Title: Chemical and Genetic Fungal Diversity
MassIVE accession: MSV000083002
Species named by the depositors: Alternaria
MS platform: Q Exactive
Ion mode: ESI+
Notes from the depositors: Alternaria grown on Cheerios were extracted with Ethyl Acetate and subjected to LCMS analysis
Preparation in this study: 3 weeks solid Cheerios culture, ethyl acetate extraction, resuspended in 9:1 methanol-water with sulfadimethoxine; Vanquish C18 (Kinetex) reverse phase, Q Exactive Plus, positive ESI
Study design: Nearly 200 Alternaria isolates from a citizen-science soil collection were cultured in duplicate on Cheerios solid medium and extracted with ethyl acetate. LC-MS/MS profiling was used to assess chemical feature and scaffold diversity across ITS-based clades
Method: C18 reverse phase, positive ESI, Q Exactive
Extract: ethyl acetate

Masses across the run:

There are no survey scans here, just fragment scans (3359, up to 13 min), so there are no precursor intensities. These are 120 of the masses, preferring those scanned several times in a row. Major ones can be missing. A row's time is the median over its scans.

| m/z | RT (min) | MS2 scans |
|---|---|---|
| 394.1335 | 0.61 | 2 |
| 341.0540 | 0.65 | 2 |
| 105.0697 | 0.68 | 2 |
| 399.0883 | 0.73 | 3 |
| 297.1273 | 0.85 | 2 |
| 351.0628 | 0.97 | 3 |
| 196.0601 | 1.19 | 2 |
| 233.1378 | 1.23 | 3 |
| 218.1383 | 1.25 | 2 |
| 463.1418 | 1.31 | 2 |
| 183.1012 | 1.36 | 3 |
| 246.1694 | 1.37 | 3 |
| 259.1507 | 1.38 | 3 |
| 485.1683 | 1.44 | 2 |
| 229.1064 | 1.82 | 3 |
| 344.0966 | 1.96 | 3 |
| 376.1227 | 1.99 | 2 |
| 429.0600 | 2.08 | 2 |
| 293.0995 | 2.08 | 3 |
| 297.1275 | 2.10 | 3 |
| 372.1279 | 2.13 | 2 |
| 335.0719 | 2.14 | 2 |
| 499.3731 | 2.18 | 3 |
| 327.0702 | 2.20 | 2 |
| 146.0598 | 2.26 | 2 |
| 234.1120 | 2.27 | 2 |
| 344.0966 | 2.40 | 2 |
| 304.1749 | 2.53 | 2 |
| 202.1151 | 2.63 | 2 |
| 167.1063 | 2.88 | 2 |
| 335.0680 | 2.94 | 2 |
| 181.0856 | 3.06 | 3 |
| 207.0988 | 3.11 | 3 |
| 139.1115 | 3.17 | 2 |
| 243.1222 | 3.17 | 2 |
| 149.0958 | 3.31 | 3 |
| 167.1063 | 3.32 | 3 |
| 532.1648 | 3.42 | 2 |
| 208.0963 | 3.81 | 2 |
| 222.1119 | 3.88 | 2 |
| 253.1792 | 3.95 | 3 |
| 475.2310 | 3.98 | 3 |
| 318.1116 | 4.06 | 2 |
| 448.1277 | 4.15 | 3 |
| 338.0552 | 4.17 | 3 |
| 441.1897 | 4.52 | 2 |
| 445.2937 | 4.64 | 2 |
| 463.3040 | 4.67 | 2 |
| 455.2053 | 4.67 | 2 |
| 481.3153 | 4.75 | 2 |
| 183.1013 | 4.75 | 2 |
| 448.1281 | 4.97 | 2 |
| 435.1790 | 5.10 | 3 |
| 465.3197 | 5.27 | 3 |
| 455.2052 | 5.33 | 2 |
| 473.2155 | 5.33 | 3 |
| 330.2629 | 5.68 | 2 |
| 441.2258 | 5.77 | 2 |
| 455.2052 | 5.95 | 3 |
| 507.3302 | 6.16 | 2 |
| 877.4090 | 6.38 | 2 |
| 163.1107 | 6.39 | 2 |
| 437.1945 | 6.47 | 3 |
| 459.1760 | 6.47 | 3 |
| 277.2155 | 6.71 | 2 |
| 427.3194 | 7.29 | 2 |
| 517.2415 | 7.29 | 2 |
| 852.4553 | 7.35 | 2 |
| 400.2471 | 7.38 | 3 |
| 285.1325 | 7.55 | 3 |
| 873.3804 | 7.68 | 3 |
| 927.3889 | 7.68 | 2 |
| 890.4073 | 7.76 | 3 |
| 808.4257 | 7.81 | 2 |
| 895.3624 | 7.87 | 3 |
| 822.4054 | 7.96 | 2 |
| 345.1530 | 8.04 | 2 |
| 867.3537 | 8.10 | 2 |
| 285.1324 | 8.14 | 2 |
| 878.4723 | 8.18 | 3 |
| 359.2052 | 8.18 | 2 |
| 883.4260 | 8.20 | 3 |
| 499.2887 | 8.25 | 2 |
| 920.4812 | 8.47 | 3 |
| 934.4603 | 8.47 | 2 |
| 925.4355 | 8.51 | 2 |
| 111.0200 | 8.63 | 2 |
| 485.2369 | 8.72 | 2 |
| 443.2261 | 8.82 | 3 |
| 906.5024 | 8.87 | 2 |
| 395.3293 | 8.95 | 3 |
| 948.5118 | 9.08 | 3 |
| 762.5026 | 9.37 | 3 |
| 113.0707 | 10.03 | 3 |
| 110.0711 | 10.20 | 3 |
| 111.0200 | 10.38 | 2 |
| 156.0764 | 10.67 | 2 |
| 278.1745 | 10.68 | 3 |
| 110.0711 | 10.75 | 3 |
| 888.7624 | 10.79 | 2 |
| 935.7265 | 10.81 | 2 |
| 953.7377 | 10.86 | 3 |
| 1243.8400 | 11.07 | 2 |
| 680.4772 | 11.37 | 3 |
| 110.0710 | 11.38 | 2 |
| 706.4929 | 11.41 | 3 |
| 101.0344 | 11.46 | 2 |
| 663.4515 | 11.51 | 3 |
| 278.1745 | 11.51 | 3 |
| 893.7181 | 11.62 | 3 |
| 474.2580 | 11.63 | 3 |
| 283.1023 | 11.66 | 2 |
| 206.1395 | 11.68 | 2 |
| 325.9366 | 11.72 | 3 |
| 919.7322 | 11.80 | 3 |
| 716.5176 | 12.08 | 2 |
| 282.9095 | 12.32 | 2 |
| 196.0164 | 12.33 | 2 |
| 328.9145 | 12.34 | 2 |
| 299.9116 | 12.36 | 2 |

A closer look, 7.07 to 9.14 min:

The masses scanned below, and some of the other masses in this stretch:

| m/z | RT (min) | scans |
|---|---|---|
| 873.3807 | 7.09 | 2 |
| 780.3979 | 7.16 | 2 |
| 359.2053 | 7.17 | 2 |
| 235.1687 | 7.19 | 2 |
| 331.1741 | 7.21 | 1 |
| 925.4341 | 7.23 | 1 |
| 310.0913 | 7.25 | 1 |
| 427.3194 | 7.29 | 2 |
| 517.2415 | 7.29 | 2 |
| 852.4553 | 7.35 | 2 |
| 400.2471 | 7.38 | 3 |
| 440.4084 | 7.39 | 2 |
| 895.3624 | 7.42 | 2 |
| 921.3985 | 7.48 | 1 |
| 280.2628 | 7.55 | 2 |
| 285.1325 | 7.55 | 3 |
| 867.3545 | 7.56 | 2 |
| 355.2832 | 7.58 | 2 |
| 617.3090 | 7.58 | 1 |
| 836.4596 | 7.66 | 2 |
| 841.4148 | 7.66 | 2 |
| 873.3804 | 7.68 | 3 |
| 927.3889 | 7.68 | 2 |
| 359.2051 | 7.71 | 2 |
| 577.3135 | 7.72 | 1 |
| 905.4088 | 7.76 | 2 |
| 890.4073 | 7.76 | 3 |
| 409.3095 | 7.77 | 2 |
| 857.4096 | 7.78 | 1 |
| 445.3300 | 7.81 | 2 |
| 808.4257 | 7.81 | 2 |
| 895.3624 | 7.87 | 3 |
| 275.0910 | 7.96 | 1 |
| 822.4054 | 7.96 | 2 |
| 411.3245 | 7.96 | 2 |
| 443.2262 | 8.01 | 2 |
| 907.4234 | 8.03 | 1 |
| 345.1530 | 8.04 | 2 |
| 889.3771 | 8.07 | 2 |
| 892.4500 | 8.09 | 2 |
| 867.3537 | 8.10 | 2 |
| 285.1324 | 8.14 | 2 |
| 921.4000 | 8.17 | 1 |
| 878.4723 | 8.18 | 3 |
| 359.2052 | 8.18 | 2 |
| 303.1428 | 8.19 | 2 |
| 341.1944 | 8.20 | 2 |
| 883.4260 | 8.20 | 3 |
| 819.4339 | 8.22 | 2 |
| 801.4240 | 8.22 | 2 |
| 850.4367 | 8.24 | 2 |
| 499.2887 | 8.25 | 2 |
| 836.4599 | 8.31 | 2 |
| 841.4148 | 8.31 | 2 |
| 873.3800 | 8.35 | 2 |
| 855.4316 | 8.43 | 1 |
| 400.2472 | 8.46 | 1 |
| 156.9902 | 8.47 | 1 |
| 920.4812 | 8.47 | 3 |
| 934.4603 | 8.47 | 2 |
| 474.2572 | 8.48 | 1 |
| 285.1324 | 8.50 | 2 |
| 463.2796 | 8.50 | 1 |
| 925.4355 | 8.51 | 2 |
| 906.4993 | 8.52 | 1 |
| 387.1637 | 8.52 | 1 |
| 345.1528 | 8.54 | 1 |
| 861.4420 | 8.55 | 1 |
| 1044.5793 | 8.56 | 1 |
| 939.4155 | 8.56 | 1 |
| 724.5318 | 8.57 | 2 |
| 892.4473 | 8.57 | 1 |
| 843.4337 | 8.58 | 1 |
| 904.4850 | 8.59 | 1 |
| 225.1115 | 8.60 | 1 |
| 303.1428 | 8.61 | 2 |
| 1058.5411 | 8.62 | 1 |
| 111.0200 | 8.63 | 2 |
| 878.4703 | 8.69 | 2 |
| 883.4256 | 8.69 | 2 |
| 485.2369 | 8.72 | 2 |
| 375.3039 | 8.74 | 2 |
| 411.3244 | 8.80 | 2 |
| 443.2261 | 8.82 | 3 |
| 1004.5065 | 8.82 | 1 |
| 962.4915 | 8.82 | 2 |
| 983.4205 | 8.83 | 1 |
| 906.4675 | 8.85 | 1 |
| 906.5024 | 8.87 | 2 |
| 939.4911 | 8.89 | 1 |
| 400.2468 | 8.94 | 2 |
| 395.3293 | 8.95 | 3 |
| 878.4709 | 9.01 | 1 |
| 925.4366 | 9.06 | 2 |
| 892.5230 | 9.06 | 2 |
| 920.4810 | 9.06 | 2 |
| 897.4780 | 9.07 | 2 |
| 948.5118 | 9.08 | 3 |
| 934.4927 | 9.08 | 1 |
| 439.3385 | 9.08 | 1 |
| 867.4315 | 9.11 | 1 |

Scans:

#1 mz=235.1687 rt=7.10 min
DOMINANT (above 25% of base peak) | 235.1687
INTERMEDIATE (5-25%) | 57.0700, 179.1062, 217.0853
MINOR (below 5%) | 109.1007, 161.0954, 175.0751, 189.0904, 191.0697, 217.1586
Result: Likely formula C15H22O2 ([M+H]+, ion C15H23O2+). Estimated probability 0.95.
Candidates for C15H22O2 [M+H]+, with the chance of each: 3,5-Ditert-butyl-4-hydroxybenzaldehyde, CC(C)(C)c1cc(C=O)cc(C(C)(C)C)c1O: 38%; 3,5-Di-tert-butylsalicylaldehyde, CC(C)(C)c1cc(C=O)c(O)c(C(C)(C)C)c1: 19%; 3,5-Di-tert-butylbenzoic acid, CC(C)(C)c1cc(C(=O)O)cc(C(C)(C)C)c1: 4%; something else: 39%

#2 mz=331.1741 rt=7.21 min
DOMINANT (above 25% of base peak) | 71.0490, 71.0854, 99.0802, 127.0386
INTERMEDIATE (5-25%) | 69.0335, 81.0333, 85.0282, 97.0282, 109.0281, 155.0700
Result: Ion formula C16H27O7+; adduct and structure open. Estimated probability 0.99.

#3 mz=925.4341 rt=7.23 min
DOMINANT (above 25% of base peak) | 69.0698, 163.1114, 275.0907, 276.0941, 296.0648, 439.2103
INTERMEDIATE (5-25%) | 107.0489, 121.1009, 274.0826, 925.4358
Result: Small ions: 163.1114 C11H15O+, 121.1009 C9H13+, 107.0489 C7H7O+, 69.0698 C5H9+.

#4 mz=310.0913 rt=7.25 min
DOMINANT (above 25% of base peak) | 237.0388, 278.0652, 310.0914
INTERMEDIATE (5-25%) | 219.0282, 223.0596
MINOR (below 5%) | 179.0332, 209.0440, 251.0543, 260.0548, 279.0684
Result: Formula C14H15NO7 ([M+H]+), rings plus double bonds: 8. No structure assigned.

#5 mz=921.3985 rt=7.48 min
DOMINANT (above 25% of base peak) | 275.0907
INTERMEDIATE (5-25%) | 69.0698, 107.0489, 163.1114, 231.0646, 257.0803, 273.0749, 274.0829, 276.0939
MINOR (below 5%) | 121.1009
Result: Small ions: 163.1114 C11H15O+, 107.0489 C7H7O+, 69.0698 C5H9+.

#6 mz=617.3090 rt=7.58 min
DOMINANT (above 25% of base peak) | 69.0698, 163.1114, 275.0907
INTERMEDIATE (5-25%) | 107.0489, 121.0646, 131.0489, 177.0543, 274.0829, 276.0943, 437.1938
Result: C37H45O8+ fits the precursor's mass; [M+H]+ of C37H44O8. Structure not assigned.

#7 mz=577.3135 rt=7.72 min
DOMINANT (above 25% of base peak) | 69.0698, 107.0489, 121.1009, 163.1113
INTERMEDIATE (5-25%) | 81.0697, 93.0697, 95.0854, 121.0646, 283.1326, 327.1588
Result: Small ions: 163.1113 C11H15O+, 121.1009 C9H13+, 107.0489 C7H7O+, 93.0697 C7H9+, 69.0698 C5H9+. Ranked ion formulas (unconfirmed): C35H45O7+ 0.79; C27H49N2O9S+ 0.12. The first would be C35H44O7 as [M+H]+.

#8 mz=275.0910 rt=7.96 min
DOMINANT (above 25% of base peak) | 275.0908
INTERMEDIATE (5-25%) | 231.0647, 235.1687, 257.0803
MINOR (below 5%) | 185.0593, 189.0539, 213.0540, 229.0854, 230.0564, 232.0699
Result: Neutral losses: H2O to 257.0803, CH2O2 to 229.0854. Likely formula C15H14O5 ([M+H]+, ion C15H15O5+). Estimated probability 0.76.

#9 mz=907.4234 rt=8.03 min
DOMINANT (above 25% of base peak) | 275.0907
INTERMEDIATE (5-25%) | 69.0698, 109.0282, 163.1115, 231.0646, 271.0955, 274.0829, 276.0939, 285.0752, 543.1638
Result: Small ions: 163.1115 C11H15O+, 109.0282 C6H5O2+, 69.0698 C5H9+.

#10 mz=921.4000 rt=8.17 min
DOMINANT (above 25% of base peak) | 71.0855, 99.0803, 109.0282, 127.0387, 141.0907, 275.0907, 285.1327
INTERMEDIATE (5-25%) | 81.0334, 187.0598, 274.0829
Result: Small ions: 141.0907 C8H13O2+, 127.0387 C6H7O3+, 109.0282 C6H5O2+, 99.0803 C6H11O+, 71.0855 C5H11+.

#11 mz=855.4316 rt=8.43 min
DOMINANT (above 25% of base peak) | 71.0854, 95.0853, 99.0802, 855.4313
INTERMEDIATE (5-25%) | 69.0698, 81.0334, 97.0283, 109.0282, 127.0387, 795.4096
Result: Neutral losses: C2H4O2 to 795.4096. Small ions: 127.0387 C6H7O3+, 109.0282 C6H5O2+, 99.0802 C6H11O+, 95.0853 C7H11+, 71.0854 C5H11+.

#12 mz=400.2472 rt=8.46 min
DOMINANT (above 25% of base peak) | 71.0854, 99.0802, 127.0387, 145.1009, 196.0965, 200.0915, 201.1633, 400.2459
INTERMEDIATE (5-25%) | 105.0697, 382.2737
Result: Likely formula C24H33NO4 ([M+H]+, ion C24H34NO4+). Estimated probability 0.88.
Candidates for C24H33NO4 [M+H]+, with the chance of each: CC=CC=CC1C=CC2CC(C)CCC2C1(C)C(=O)C1C(=O)NC(C(C)O)C1=O: 29%; CC=CC=CC1C=CC2CC(C)CCC2C1(C)C(O)=C1C(=O)C(CO)N(C)C1=O: 20%; something else: 51%

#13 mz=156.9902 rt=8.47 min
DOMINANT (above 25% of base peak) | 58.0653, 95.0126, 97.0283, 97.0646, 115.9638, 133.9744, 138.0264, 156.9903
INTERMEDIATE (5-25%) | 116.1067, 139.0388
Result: No annotation.

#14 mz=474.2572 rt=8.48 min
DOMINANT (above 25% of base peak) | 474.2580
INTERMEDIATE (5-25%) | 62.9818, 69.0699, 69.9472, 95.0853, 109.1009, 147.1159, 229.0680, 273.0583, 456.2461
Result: Neutral losses: H2O to 456.2461. Small ions: 109.1009 C8H13+, 95.0853 C7H11+, 69.0699 C5H9+.

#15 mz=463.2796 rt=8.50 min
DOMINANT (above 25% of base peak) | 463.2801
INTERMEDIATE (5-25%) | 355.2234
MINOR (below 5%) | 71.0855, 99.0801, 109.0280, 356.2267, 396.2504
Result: Likely formula C28H40O4 ([M+Na]+, ion C28H40NaO4+). Estimated probability 0.72.
Candidates for C28H40O4 [M+Na]+, with the chance of each: Jiangxienone, CC(C)C(C)C=CC(C)C1CCC2C(=CC(=O)OC3(C)CCC=CC3=O)C(=O)CCC21C: 48%; something else: 52%

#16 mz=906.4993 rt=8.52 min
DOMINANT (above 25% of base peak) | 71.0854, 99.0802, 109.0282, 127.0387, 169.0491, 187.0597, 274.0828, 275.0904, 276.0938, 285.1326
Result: Ion formula probably C44H76NO18+. A better scan would help confirm this. Estimated probability 0.63.

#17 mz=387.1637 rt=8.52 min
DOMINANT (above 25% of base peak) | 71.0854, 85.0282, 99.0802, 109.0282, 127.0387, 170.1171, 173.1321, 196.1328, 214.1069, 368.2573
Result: Ion formula probably C18H27O9+. Estimated probability 0.63.

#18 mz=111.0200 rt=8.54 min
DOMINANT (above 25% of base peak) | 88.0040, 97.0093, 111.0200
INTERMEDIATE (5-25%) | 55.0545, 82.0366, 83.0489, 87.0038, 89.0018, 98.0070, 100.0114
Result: No annotation.

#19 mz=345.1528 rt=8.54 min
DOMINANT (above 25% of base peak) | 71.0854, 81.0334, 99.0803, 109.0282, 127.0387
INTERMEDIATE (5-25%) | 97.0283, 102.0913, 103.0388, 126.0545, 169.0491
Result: Ion formula probably C16H25O8+. Estimated probability 0.88.

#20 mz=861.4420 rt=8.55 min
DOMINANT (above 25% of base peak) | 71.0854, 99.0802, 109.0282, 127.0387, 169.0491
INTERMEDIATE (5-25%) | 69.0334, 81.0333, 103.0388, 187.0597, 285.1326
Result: Small ions: 169.0491 C8H9O4+, 127.0387 C6H7O3+, 109.0282 C6H5O2+, 99.0802 C6H11O+, 71.0854 C5H11+.

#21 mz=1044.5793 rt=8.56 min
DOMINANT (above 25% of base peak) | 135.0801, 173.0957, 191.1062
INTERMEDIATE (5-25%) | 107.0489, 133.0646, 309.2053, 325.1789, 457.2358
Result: Likely formula C63H78O12 ([M+NH4]+, ion C63H82NO12+). Estimated probability 0.77.

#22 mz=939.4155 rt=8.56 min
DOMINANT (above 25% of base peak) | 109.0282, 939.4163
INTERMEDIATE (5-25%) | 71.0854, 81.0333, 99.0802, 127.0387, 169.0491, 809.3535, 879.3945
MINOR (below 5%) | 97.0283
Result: Neutral losses: C2H4O2 to 879.3945. Ion formula probably C44H68NaO20+. Estimated probability 0.67.

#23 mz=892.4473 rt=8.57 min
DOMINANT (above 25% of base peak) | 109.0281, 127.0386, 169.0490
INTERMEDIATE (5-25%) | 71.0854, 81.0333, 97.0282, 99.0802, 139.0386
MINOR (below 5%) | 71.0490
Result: Ion formula probably C42H70NO19+. Estimated probability 0.62.

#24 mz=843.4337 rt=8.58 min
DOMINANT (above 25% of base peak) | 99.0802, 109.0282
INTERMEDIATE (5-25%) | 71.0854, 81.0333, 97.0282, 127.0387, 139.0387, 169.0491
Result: Small ions: 169.0491 C8H9O4+, 127.0387 C6H7O3+, 109.0282 C6H5O2+, 99.0802 C6H11O+, 71.0854 C5H11+.

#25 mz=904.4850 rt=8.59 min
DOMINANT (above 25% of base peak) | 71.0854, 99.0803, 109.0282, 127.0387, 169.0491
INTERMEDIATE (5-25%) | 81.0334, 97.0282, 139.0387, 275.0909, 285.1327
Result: Small ions: 169.0491 C8H9O4+, 127.0387 C6H7O3+, 109.0282 C6H5O2+, 99.0803 C6H11O+, 71.0854 C5H11+.

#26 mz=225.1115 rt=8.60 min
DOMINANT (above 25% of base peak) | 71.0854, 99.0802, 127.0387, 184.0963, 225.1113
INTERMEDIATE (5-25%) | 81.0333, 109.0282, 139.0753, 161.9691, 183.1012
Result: Neutral losses: C2H2O to 183.1012. Likely formula C12H16O4 ([M+H]+, ion C12H17O4+). Estimated probability 0.90.

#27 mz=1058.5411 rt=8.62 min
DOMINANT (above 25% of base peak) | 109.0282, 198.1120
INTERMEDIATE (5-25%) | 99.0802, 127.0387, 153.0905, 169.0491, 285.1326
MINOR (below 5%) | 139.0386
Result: Small ions: 169.0491 C8H9O4+, 127.0387 C6H7O3+, 109.0282 C6H5O2+, 99.0802 C6H11O+.

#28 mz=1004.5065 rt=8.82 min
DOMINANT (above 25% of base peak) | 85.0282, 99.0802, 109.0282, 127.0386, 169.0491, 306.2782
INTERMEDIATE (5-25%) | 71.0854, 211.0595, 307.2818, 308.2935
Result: Ion formula C48H78NO21+; adduct and structure open. Estimated probability 0.95.

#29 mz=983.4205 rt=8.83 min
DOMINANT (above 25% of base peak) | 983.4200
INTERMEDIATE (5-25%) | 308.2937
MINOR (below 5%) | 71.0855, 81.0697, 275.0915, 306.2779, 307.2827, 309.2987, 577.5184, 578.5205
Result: Small ions: 81.0697 C6H9+, 71.0855 C5H11+.

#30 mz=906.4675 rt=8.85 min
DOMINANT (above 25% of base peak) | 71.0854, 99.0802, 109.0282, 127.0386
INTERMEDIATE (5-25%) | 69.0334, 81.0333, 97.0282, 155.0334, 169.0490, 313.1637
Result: Likely formula C43H68O19 ([M+NH4]+, ion C43H72NO19+). Estimated probability 0.95.

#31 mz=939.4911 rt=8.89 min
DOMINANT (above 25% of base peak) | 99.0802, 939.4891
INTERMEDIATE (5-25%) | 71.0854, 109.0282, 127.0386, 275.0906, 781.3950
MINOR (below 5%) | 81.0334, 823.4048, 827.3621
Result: Likely formula C46H76O18 ([M+Na]+, ion C46H76NaO18+). Estimated probability 0.90. Likely class: Saccharolipids.

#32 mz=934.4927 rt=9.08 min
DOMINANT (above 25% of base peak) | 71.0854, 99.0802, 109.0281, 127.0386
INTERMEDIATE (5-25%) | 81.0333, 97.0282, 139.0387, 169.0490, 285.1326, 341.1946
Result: Small ions: 169.0490 C8H9O4+, 127.0386 C6H7O3+, 109.0281 C6H5O2+, 99.0802 C6H11O+, 71.0854 C5H11+.

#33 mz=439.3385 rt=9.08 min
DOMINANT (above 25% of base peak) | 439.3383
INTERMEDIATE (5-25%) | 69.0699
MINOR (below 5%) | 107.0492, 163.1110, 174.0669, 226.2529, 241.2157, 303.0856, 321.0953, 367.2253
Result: Likely formula C24H48O5 ([M+Na]+, ion C24H48NaO5+). Estimated probability 0.87. Likely class: Fatty Acyls. This ion alone may not settle the call.

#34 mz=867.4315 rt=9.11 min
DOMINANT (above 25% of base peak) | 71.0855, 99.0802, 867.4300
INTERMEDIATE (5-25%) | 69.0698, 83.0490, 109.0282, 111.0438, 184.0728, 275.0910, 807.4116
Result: Neutral losses: C2H4O2 to 807.4116. Small ions: 111.0438 C6H7O2+, 109.0282 C6H5O2+, 99.0802 C6H11O+, 83.0490 C5H7O+, 71.0855 C5H11+.

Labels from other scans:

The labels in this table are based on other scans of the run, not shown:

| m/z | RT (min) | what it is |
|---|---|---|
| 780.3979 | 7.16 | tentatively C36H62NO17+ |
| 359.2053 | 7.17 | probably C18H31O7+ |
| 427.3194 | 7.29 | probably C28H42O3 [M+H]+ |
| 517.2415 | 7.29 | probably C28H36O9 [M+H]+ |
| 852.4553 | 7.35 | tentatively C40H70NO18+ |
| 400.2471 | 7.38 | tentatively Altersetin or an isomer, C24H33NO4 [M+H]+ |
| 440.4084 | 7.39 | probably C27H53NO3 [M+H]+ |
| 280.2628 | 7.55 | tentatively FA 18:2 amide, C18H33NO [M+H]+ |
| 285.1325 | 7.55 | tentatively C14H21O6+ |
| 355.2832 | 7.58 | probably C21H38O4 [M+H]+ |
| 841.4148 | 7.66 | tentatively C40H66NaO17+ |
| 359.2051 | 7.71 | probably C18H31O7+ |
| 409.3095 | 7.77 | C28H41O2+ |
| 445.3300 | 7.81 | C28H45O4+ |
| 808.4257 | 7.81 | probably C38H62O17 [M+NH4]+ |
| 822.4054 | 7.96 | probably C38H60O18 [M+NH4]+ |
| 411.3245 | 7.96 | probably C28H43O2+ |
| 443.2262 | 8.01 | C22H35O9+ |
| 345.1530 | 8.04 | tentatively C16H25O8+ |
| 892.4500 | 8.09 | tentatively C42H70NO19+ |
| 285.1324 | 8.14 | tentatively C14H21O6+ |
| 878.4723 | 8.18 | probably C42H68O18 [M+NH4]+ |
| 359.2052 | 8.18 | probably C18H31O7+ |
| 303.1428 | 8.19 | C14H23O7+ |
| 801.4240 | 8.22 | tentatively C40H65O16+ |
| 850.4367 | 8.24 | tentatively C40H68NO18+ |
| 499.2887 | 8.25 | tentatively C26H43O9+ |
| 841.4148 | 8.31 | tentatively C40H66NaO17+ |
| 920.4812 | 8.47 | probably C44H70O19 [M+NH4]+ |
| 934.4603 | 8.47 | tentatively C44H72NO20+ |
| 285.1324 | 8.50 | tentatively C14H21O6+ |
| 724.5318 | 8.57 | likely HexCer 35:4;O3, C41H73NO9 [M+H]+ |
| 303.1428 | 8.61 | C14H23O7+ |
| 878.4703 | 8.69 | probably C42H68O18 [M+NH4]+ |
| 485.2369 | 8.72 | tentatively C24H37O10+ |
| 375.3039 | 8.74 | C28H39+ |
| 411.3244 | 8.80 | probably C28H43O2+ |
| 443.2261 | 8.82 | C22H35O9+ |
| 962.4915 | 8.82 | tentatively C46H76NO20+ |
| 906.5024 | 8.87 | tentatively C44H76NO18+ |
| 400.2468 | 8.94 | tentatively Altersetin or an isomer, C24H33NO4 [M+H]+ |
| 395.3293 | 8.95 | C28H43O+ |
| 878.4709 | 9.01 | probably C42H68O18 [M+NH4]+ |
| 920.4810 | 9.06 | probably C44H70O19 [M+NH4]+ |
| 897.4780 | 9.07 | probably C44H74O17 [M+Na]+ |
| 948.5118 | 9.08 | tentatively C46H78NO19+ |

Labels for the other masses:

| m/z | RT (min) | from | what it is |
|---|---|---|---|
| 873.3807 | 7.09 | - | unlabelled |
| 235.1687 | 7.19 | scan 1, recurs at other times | probably C15H22O2 [M+H]+ (perhaps background, or a peak's tail) |
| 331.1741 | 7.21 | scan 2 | C16H27O7+ |
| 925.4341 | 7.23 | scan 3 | unlabelled |
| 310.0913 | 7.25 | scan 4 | probably C14H15NO7 [M+H]+ |
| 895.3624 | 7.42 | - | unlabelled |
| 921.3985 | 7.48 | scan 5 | unlabelled |
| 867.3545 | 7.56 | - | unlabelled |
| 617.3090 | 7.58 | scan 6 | probably C37H44O8 [M+H]+ |
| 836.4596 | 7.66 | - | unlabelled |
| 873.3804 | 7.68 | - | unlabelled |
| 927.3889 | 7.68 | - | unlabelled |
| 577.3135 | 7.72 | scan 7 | unlabelled |
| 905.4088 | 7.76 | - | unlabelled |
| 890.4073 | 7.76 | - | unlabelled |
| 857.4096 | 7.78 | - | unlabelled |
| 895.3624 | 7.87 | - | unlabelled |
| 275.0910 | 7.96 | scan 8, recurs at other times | probably C15H14O5 [M+H]+ (perhaps background, or a peak's tail) |
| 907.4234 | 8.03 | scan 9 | unlabelled |
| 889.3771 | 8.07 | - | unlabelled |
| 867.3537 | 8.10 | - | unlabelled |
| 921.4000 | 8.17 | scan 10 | unlabelled |
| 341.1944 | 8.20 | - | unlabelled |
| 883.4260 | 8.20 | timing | probably [M+Na]+ of the molecule that gives 878.4723 (C42H68O18) |
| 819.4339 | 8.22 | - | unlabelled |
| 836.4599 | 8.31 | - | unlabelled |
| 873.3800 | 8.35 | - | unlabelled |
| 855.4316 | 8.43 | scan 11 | unlabelled |
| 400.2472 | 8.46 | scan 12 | probably C24H33NO4 [M+H]+ |
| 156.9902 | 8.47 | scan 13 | unlabelled |
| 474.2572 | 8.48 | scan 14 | unlabelled |
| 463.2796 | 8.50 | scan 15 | probably C28H40O4 [M+Na]+ |
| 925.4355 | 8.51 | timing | probably [M+Na]+ of the molecule that gives 920.4812 (C44H70O19) |
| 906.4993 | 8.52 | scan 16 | tentatively C44H76NO18+ |
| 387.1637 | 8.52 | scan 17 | tentatively C18H27O9+ |
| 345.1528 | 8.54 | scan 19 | tentatively C16H25O8+ |
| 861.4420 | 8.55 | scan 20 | unlabelled |
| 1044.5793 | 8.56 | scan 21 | probably C63H78O12 [M+NH4]+ |
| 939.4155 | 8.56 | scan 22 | tentatively C44H68NaO20+ |
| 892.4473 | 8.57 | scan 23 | tentatively C42H70NO19+ |
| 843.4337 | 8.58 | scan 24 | unlabelled |
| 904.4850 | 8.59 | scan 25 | unlabelled |
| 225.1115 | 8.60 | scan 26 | probably C12H16O4 [M+H]+ |
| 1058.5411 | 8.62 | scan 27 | unlabelled |
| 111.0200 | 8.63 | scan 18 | unlabelled |
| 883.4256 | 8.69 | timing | probably [M+Na]+ of the molecule that gives 878.4703 (C42H68O18) |
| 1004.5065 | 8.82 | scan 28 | C48H78NO21+ |
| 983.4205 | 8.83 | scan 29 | unlabelled |
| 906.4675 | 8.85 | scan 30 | probably C43H68O19 [M+NH4]+ |
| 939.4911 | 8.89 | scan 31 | probably C46H76O18 [M+Na]+ |
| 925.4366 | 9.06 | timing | probably [M+Na]+ of the molecule that gives 920.4810 (C44H70O19) |
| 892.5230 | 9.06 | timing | probably [M+NH4]+ of the molecule that gives 897.4780 (C44H74O17) |
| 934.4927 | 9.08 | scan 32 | unlabelled |
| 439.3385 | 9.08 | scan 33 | probably C24H48O5 [M+Na]+ |
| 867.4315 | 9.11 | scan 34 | unlabelled |

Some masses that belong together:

- At 8.18 min, 2 masses probably come from one molecule, C42H68O18: 878.4723 [M+NH4]+ and 883.4260 [M+Na]+.
- At 8.47 min, 2 masses probably come from one molecule, C44H70O19: 920.4812 [M+NH4]+ and 925.4355 [M+Na]+.
- At 8.69 min, 2 masses probably come from one molecule, C42H68O18: 878.4703 [M+NH4]+ and 883.4256 [M+Na]+.
- At 9.06 min, 2 masses probably come from one molecule, C44H70O19: 920.4810 [M+NH4]+ and 925.4366 [M+Na]+.
- At 9.07 min, 2 masses probably come from one molecule, C44H74O17: 897.4780 [M+Na]+ and 892.5230 [M+NH4]+.